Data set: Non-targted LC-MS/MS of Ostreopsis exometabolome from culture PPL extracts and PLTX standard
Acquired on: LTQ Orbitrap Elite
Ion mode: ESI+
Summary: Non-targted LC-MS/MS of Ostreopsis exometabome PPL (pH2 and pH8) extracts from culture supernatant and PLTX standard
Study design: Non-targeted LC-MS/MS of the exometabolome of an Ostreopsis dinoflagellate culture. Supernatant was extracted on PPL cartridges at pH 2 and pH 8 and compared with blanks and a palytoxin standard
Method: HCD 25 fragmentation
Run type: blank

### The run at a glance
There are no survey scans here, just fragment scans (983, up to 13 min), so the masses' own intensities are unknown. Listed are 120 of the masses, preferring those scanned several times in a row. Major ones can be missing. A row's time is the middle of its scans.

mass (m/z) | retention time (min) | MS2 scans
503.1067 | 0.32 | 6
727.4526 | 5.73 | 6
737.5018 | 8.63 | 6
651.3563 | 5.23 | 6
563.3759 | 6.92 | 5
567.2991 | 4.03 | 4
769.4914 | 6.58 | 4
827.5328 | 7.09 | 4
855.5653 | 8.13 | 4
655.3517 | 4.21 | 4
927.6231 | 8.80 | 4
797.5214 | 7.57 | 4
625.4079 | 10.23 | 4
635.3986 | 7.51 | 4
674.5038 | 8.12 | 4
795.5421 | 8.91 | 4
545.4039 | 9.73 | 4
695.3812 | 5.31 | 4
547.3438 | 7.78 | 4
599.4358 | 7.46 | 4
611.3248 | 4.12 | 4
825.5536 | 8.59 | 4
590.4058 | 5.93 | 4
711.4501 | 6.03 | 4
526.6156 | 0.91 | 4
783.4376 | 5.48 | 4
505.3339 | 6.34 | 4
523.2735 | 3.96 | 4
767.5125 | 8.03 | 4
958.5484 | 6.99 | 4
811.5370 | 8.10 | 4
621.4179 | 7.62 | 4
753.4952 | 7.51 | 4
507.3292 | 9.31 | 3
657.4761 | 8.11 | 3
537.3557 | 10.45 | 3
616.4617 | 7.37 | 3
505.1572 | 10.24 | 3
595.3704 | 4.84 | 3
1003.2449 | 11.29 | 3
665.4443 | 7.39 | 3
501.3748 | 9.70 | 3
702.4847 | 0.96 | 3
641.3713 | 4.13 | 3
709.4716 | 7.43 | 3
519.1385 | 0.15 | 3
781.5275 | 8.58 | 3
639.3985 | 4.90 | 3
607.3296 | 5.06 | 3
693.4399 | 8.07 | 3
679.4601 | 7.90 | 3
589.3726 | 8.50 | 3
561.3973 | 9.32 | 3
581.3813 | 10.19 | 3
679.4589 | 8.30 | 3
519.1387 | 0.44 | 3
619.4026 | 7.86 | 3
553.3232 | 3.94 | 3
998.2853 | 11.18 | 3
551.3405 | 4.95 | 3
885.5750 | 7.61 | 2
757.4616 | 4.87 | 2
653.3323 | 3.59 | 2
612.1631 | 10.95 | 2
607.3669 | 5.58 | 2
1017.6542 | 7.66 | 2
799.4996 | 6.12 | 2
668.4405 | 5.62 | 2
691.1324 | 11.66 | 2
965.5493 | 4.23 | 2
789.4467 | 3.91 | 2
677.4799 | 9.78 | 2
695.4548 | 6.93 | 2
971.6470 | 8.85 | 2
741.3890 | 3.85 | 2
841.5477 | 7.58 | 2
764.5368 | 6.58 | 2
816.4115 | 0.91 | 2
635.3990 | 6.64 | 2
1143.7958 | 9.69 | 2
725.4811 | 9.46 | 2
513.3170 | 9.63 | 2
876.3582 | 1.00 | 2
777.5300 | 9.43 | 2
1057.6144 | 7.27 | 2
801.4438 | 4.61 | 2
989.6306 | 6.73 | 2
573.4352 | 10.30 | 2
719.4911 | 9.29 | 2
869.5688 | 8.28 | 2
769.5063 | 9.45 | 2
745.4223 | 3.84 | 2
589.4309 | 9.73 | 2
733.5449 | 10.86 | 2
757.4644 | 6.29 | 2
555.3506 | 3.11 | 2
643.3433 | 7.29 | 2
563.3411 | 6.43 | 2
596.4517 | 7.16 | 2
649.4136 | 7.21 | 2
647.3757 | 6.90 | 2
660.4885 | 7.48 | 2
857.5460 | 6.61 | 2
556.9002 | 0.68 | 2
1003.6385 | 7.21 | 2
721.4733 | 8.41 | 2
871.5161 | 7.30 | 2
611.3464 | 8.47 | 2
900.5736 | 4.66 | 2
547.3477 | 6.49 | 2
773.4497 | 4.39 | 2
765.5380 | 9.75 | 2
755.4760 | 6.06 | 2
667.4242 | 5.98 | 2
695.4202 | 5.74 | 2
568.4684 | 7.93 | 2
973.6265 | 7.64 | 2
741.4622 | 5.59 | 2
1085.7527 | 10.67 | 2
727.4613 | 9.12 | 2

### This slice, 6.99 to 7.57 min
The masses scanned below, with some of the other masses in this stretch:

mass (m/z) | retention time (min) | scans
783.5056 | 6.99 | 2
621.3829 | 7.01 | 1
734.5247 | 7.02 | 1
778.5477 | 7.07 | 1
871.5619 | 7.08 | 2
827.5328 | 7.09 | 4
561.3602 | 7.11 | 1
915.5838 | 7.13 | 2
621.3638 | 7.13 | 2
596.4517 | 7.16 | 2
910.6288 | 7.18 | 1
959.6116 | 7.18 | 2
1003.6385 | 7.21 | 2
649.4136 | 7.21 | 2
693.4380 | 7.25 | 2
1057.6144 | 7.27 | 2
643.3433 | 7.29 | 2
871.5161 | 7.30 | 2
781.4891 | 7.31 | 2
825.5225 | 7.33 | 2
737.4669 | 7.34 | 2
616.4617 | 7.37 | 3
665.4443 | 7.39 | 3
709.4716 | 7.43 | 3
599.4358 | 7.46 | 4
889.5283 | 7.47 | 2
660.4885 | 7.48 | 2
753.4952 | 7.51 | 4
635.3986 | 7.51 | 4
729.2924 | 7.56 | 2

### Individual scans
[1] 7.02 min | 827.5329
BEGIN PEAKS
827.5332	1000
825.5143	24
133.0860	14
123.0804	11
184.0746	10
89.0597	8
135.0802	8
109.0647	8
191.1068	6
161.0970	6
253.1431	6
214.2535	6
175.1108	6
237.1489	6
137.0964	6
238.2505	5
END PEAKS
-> Low-mass fragments fit 137.0964 C9H13O+, 135.0802 C9H11O+, 133.0860 C6H13O3+, 123.0804 C8H11O+, 109.0647 C7H9O+, 89.0597 C4H9O2+. Possible markers: 133.0860 (polyethylene glycol unit), 89.0597 (polyethylene glycol unit).

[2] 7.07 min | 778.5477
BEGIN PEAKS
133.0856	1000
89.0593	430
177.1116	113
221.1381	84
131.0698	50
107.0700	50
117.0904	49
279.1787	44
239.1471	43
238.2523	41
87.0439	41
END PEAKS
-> Low-mass fragments fit 133.0856 C6H13O3+, 89.0593 C4H9O2+. Possible markers: 133.0856 (polyethylene glycol unit), 89.0593 (polyethylene glycol unit).

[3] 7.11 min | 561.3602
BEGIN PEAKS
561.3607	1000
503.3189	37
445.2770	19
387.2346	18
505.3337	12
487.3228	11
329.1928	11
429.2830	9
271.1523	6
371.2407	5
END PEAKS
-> Formula candidates: C27H54NaO10+ 0.24; C33H53O5S+ 0.09.

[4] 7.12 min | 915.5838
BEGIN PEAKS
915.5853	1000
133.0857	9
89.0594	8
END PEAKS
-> C43H88NaO18+; most likely C43H88O18 as [M+Na]+. No structure assigned. This ion alone may not settle the call.
Peak assignments: 915.5853 = precursor; 133.0857 = C6H13O3+; 89.0594 = C4H9O2+

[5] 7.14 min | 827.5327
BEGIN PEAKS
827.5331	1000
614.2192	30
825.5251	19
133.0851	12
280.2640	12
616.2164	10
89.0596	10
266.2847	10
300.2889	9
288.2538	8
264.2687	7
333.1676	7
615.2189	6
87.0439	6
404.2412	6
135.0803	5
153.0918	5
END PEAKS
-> Ion formula probably C39H80NaO16+. This ion alone may not settle the call.

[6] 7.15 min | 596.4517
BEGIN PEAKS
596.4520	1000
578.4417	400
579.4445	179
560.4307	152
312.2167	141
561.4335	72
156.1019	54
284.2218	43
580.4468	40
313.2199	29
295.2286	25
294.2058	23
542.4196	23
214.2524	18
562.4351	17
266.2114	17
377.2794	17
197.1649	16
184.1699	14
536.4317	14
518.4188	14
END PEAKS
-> Ion formula probably C34H62NO7+.
Peak assignments: 596.4520 = precursor; 578.4417 = C34H60NO6+ (H2O lost); 560.4307 = C34H58NO5+ (2 H2O lost); 542.4196 = C34H56NO4+ (3 H2O lost); 312.2167 = C17H30NO4+; 294.2058 = C17H28NO3+; 284.2218 = C16H30NO3+; 266.2114 = C16H28NO2+; 214.2524 = C14H32N+; 156.1019 = C8H14NO2+

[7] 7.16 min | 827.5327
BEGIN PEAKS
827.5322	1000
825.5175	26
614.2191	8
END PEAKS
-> Ion formula probably C39H80NaO16+. This ion alone may not settle the call.

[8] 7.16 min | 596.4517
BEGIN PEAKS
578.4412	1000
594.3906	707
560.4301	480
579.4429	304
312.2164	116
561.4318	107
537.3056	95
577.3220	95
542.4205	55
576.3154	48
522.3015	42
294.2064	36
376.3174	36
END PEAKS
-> C34H62NO7+; most likely C34H61NO7 as [M+H]+. No structure assigned.
Peak assignments: 578.4412 = C34H60NO6+ (H2O lost); 560.4301 = C34H58NO5+ (2 H2O lost); 542.4205 = C34H56NO4+ (3 H2O lost); 312.2164 = C17H30NO4+

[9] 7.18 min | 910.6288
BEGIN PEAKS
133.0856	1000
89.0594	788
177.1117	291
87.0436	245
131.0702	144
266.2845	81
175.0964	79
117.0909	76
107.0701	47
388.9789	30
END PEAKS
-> Comes out with scan 4, and together they fit one molecule, C43H88O18, as [M+Na]+ there and [M+NH4]+ here. So this ion is probably C43H92NO18+.
Peak assignments: 266.2845 = C18H36N+; 177.1117 = C8H17O4+; 175.0964 = C8H15O4+; 133.0856 = C6H13O3+; 131.0702 = C6H11O3+; 117.0909 = C6H13O2+; 107.0701 = C4H11O3+; 89.0594 = C4H9O2+; 87.0436 = C4H7O2+
Ranked candidates for C43H88O18 [M+NH4]+: CCCCCCCCCOCCOCCOCCOCCOCCOCCOCCOCCOCCOCCOCCOCCOCCOCCOCCOCCOCCO (0.34); other (0.66)

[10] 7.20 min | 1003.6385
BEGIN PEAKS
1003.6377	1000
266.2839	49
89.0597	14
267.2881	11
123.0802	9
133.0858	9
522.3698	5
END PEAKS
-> Low-mass fragments fit 133.0858 C6H13O3+, 123.0802 C8H11O+, 89.0597 C4H9O2+. Possible markers: 133.0858 (polyethylene glycol unit), 89.0597 (polyethylene glycol unit).

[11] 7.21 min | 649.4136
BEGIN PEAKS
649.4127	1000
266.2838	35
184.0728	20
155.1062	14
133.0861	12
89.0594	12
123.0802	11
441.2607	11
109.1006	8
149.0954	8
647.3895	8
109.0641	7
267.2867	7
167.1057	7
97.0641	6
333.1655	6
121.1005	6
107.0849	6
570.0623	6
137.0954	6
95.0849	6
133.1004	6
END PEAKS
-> Low-mass fragments fit 133.1004 C10H13+, 133.0861 C6H13O3+, 123.0802 C8H11O+, 121.1005 C9H13+, 109.1006 C8H13+, 107.0849 C8H11+, 95.0849 C7H11+, 89.0594 C4H9O2+. Possible markers: 133.0861 (polyethylene glycol unit), 89.0594 (polyethylene glycol unit).

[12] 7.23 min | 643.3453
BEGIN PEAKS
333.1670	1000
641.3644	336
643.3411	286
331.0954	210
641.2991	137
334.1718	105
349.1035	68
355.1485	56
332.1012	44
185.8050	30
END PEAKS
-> Ion formula probably C34H52NaO10+.
Peak assignments: 643.3411 = precursor; 333.1670 = C17H26NaO5+; 331.0954 = C21H15O4+

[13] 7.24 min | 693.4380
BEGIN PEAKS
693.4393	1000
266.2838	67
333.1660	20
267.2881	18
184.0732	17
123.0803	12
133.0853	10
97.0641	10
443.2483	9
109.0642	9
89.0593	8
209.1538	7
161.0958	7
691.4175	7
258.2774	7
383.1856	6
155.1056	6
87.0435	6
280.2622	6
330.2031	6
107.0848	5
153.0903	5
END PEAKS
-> Low-mass fragments fit 123.0803 C8H11O+, 107.0848 C8H11+, 89.0593 C4H9O2+, 87.0435 C4H7O2+.

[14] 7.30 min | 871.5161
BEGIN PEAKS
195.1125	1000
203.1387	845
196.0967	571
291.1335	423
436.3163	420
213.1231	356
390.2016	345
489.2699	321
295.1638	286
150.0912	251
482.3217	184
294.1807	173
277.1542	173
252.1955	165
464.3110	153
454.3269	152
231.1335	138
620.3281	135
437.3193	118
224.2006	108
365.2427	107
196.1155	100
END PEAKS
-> C45H71N6O11+; most likely C45H70N6O11 as [M+H]+. No structure assigned.
Peak assignments: 620.3281 = C30H46N5O9+; 482.3217 = C25H44N3O6+; 464.3110 = C25H42N3O5+; 454.3269 = C24H44N3O5+; 436.3163 = C24H42N3O4+; 390.2016 = C20H28N3O5+; 295.1638 = C15H23N2O4+; 294.1807 = C15H24N3O3+; 277.1542 = C15H21N2O3+; 252.1955 = C15H26NO2+; 231.1335 = C10H19N2O4+; 224.2006 = C14H26NO+; 213.1231 = C10H17N2O3+; 203.1387 = C9H19N2O3+; 196.0967 = C10H14NO3+; 195.1125 = C10H15N2O2+; 150.0912 = C9H12NO+
Ranked candidates for C45H70N6O11 [M+H]+: Thalabetaospiramide E, CCCCCCC=CCC(=O)NC(C(=O)NC(CO)C(O)CC(=O)NC(C(=O)NC1C=CC(=O)NC(C(C)C)C(=O)N(C)C(Cc2ccc(O)cc2)C(=O)OC1)C(C)C)C(C)C (0.29); other (0.71)

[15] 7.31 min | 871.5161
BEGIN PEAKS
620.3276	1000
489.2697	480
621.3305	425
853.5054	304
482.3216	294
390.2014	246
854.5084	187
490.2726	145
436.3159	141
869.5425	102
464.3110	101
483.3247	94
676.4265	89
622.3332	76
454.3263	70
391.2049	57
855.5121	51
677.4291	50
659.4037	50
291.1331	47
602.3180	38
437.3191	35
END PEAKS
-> Likely Thalabetaospiramide E, CCCCCCC=CCC(=O)NC(C(=O)NC(CO)C(O)CC(=O)NC(C(=O)NC1C=CC(=O)NC(C(C)C)C(=O)N(C)C(Cc2ccc(O)cc2)C(=O)OC1)C(C)C)C(C)C or a close isomer (C45H70N6O11, [M+H]+).
Peak assignments: 853.5054 = C45H69N6O10+ (H2O lost); 676.4265 = C35H58N5O8+; 620.3276 = C30H46N5O9+; 482.3216 = C25H44N3O6+; 464.3110 = C25H42N3O5+; 454.3263 = C24H44N3O5+; 436.3159 = C24H42N3O4+; 390.2014 = C20H28N3O5+; 291.1331 = C15H19N2O4+

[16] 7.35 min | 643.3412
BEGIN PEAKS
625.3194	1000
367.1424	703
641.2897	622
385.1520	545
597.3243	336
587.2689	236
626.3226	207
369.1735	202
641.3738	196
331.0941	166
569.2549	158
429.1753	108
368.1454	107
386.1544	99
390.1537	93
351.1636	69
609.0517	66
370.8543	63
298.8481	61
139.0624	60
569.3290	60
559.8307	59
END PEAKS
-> Ion formula probably C34H52NaO10+. This scan alone may not settle the call.

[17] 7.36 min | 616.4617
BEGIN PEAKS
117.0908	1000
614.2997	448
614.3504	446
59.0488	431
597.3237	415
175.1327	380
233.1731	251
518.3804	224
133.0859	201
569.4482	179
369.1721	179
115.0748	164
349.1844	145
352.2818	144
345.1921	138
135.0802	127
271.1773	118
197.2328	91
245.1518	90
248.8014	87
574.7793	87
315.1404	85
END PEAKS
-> Tentatively PPG (10), CC(O)COC(C)COC(C)COC(C)COC(C)COC(C)COC(C)COC(C)COC(C)COC(C)CO (C30H62O11, [M+NH4]+). This scan alone may not settle the call.
Peak assignments: 233.1731 = C12H25O4+; 175.1327 = C9H19O3+; 135.0802 = C9H11O+; 133.0859 = C6H13O3+; 117.0908 = C6H13O2+; 115.0748 = C6H11O2+; 59.0488 = C3H7O+
Ranked candidates for C30H62O11 [M+NH4]+: PPG (10), CC(O)COC(C)COC(C)COC(C)COC(C)COC(C)COC(C)COC(C)COC(C)COC(C)CO (0.56); CC(O)COC(C)COC(C)COC(C)COC(C)COCC(C)OCC(C)OCC(C)OCC(C)OCC(C)O (0.03); other (0.41)

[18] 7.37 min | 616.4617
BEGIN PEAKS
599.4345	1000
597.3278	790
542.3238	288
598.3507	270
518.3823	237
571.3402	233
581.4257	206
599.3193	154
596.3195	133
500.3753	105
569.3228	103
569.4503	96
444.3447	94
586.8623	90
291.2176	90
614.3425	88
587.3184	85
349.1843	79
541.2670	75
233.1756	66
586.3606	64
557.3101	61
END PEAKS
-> Ion formula probably C30H66NO11+. This scan alone may not settle the call. Much of the strong signal is not assigned to this ion.

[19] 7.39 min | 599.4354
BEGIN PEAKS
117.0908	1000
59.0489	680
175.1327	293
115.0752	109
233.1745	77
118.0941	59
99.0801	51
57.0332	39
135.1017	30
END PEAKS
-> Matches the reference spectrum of PPG (10). Formula C30H62O11, ion [M+H]+, structure CC(O)COC(C)COC(C)COC(C)COC(C)COC(C)COC(C)COC(C)COC(C)COC(C)CO. Isomers are not excluded.
Peak assignments: 233.1745 = C12H25O4+; 175.1327 = C9H19O3+; 117.0908 = C6H13O2+; 115.0752 = C6H11O2+; 99.0801 = C6H11O+; 59.0489 = C3H7O+; 57.0332 = C3H5O+

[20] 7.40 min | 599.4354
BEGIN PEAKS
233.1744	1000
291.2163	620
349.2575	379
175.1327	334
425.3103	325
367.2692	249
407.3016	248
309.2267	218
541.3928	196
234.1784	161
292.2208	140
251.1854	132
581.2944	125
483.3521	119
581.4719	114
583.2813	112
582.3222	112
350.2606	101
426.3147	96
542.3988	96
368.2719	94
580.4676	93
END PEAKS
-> Tentatively PPG (10), CC(O)COC(C)COC(C)COC(C)COC(C)COC(C)COC(C)COC(C)COC(C)COC(C)CO (C30H62O11, [M+H]+).
Peak assignments: 541.3928 = C27H57O10+ (C3H6O lost); 483.3521 = C24H51O9+; 425.3103 = C21H45O8+; 407.3016 = C21H43O7+; 367.2692 = C18H39O7+; 349.2575 = C18H37O6+; 309.2267 = C15H33O6+; 291.2163 = C15H31O5+; 251.1854 = C12H27O5+; 233.1744 = C12H25O4+; 175.1327 = C9H19O3+
Ranked candidates for C30H62O11 [M+H]+: PPG (10), CC(O)COC(C)COC(C)COC(C)COC(C)COC(C)COC(C)COC(C)COC(C)COC(C)CO (0.65); other (0.35)

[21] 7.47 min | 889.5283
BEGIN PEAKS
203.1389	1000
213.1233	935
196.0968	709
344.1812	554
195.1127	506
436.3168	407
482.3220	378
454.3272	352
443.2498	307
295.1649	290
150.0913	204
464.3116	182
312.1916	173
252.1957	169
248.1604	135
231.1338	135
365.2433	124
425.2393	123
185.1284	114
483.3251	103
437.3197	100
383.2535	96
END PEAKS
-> Ion formula probably C45H73N6O12+.
Peak assignments: 482.3220 = C25H44N3O6+; 464.3116 = C25H42N3O5+; 454.3272 = C24H44N3O5+; 436.3168 = C24H42N3O4+; 344.1812 = C15H26N3O6+; 312.1916 = C15H26N3O4+; 252.1957 = C15H26NO2+; 248.1604 = C10H22N3O4+; 213.1233 = C10H17N2O3+; 203.1389 = C9H19N2O3+; 196.0968 = C10H14NO3+; 195.1127 = C10H15N2O2+; 185.1284 = C9H17N2O2+; 150.0913 = C9H12NO+
Ranked candidates for C45H72N6O12 [M+H]+: CCCCCCC=CCC(=O)NC(C(=O)NC(CO)C(O)CC(=O)NC(C(=O)NC(C=CC(=O)NC(C(=O)N(C)C(Cc1ccc(O)cc1)C(=O)O)C(C)C)CO)C(C)C)C(C)C (in silico) (0.10); other (0.90)

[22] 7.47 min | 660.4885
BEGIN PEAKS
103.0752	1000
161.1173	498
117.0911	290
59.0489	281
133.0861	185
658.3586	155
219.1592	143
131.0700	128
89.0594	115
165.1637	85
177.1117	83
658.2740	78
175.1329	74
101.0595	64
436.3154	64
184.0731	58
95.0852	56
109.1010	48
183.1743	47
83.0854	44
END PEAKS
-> Low-mass fragments fit 165.1637 C12H21+, 161.1173 C8H17O3+, 133.0861 C6H13O3+, 131.0700 C6H11O3+, 117.0911 C6H13O2+, 103.0752 C5H11O2+, 101.0595 C5H9O2+, 95.0852 C7H11+, 89.0594 C4H9O2+, 59.0489 C3H7O+. Possible markers: 133.0861 (polyethylene glycol unit).

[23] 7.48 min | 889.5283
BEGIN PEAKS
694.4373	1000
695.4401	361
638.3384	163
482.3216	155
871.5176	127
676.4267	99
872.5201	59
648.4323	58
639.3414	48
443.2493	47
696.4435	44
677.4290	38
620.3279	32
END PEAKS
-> Composition C45H73N6O12+; not identified further.
Peak assignments: 871.5176 = C45H71N6O11+ (H2O lost); 694.4373 = C35H60N5O9+; 638.3384 = C30H48N5O10+; 482.3216 = C25H44N3O6+

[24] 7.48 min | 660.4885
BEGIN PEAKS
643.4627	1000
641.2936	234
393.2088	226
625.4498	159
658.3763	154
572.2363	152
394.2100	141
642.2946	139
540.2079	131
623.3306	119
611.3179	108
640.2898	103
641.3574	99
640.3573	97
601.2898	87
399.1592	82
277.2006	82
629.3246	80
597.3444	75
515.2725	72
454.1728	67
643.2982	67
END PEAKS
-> Losses from the precursor: NH3 to 643.4627, H2O + NH3 to 625.4498. Formula candidates: C45H62N3O+ 0.15.

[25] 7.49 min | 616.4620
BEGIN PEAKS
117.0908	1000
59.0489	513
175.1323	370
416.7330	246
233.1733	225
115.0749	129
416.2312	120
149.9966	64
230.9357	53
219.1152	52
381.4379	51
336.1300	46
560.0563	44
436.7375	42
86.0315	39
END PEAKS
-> Likely PPG (10), CC(O)COC(C)COC(C)COC(C)COC(C)COC(C)COC(C)COC(C)COC(C)COC(C)CO (C30H62O11, [M+NH4]+). Likely class: Organooxygen compounds.
Peak assignments: 233.1733 = C12H25O4+; 175.1323 = C9H19O3+; 117.0908 = C6H13O2+; 115.0749 = C6H11O2+; 59.0489 = C3H7O+
Ranked candidates for C30H62O11 [M+NH4]+: PPG (10), CC(O)COC(C)COC(C)COC(C)COC(C)COC(C)COC(C)COC(C)COC(C)COC(C)CO (0.77); CC(O)COC(C)COC(C)COC(C)COC(C)COCC(C)OCC(C)OCC(C)OCC(C)OCC(C)O (0.06); other (0.17)

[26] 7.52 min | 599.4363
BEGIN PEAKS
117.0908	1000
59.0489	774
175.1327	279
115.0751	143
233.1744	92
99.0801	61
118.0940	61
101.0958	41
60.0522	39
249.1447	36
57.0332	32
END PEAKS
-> PPG (10), C30H62O11, [M+H]+, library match (level 2). SMILES CC(O)COC(C)COC(C)COC(C)COC(C)COC(C)COC(C)COC(C)COC(C)COC(C)CO.
Peak assignments: 233.1744 = C12H25O4+; 175.1327 = C9H19O3+; 117.0908 = C6H13O2+; 115.0751 = C6H11O2+; 101.0958 = C6H13O+; 99.0801 = C6H11O+; 59.0489 = C3H7O+; 57.0332 = C3H5O+

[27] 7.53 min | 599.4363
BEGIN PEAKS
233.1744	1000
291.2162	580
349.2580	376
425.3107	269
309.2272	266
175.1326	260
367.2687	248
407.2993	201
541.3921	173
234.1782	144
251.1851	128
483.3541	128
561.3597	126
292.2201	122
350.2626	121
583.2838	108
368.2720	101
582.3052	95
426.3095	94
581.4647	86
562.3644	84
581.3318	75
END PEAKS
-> Tentatively PPG (10), CC(O)COC(C)COC(C)COC(C)COC(C)COC(C)COC(C)COC(C)COC(C)COC(C)CO (C30H62O11, [M+H]+).
Peak assignments: 541.3921 = C27H57O10+ (C3H6O lost); 483.3541 = C24H51O9+; 425.3107 = C21H45O8+; 407.2993 = C21H43O7+; 367.2687 = C18H39O7+; 349.2580 = C18H37O6+; 309.2272 = C15H33O6+; 291.2162 = C15H31O5+; 251.1851 = C12H27O5+; 233.1744 = C12H25O4+; 175.1326 = C9H19O3+
Ranked candidates for C30H62O11 [M+H]+: PPG (10), CC(O)COC(C)COC(C)COC(C)COC(C)COC(C)COC(C)COC(C)COC(C)COC(C)CO (0.65); other (0.35)

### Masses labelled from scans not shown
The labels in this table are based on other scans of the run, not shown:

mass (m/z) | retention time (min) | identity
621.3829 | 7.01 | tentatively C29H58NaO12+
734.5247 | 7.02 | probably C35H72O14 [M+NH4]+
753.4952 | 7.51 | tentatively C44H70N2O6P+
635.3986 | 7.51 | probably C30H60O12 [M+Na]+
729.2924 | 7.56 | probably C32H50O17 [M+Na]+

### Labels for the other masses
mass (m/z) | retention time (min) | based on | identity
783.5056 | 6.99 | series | likely a PEG-type polymer or detergent, one of a series 44.026 Da apart in neutral mass
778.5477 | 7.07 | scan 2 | unassigned
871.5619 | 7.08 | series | likely a PEG-type polymer or detergent, one of a series 44.026 Da apart in neutral mass
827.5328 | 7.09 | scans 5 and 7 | tentatively C39H80NaO16+, in a PEG-type series, so probably a contaminant
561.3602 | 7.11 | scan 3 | unassigned
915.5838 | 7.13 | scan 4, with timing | probably [M+Na]+ of the molecule that gives 910.6288 (C43H88O18)
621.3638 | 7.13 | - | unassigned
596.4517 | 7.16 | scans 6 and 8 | probably C34H61NO7 [M+H]+
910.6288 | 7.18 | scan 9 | probably C43H88O18 [M+NH4]+
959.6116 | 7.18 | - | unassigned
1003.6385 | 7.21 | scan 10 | unassigned
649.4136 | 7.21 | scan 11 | unassigned
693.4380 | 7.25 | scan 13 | unassigned
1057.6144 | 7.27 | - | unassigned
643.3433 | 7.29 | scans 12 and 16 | tentatively C34H52NaO10+
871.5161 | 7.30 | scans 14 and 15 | likely Thalabetaospiramide E or an isomer, C45H70N6O11 [M+H]+
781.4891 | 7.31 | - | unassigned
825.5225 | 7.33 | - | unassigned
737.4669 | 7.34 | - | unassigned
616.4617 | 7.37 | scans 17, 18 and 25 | likely PPG (10), C30H62O11 [M+NH4]+, usually a lab contaminant
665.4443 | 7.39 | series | likely a PEG-type polymer or detergent, one of a series 44.026 Da apart in neutral mass
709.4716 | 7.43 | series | likely a PEG-type polymer or detergent, one of a series 44.026 Da apart in neutral mass
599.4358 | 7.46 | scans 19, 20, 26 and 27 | putatively PPG (10), C30H62O11 [M+H]+, usually a lab contaminant
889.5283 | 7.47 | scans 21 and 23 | tentatively C45H73N6O12+
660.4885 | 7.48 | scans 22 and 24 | unassigned

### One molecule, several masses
- At 7.18 min, 2 masses probably come from one molecule, C43H88O18: 910.6288 [M+NH4]+ and 915.5838 [M+Na]+.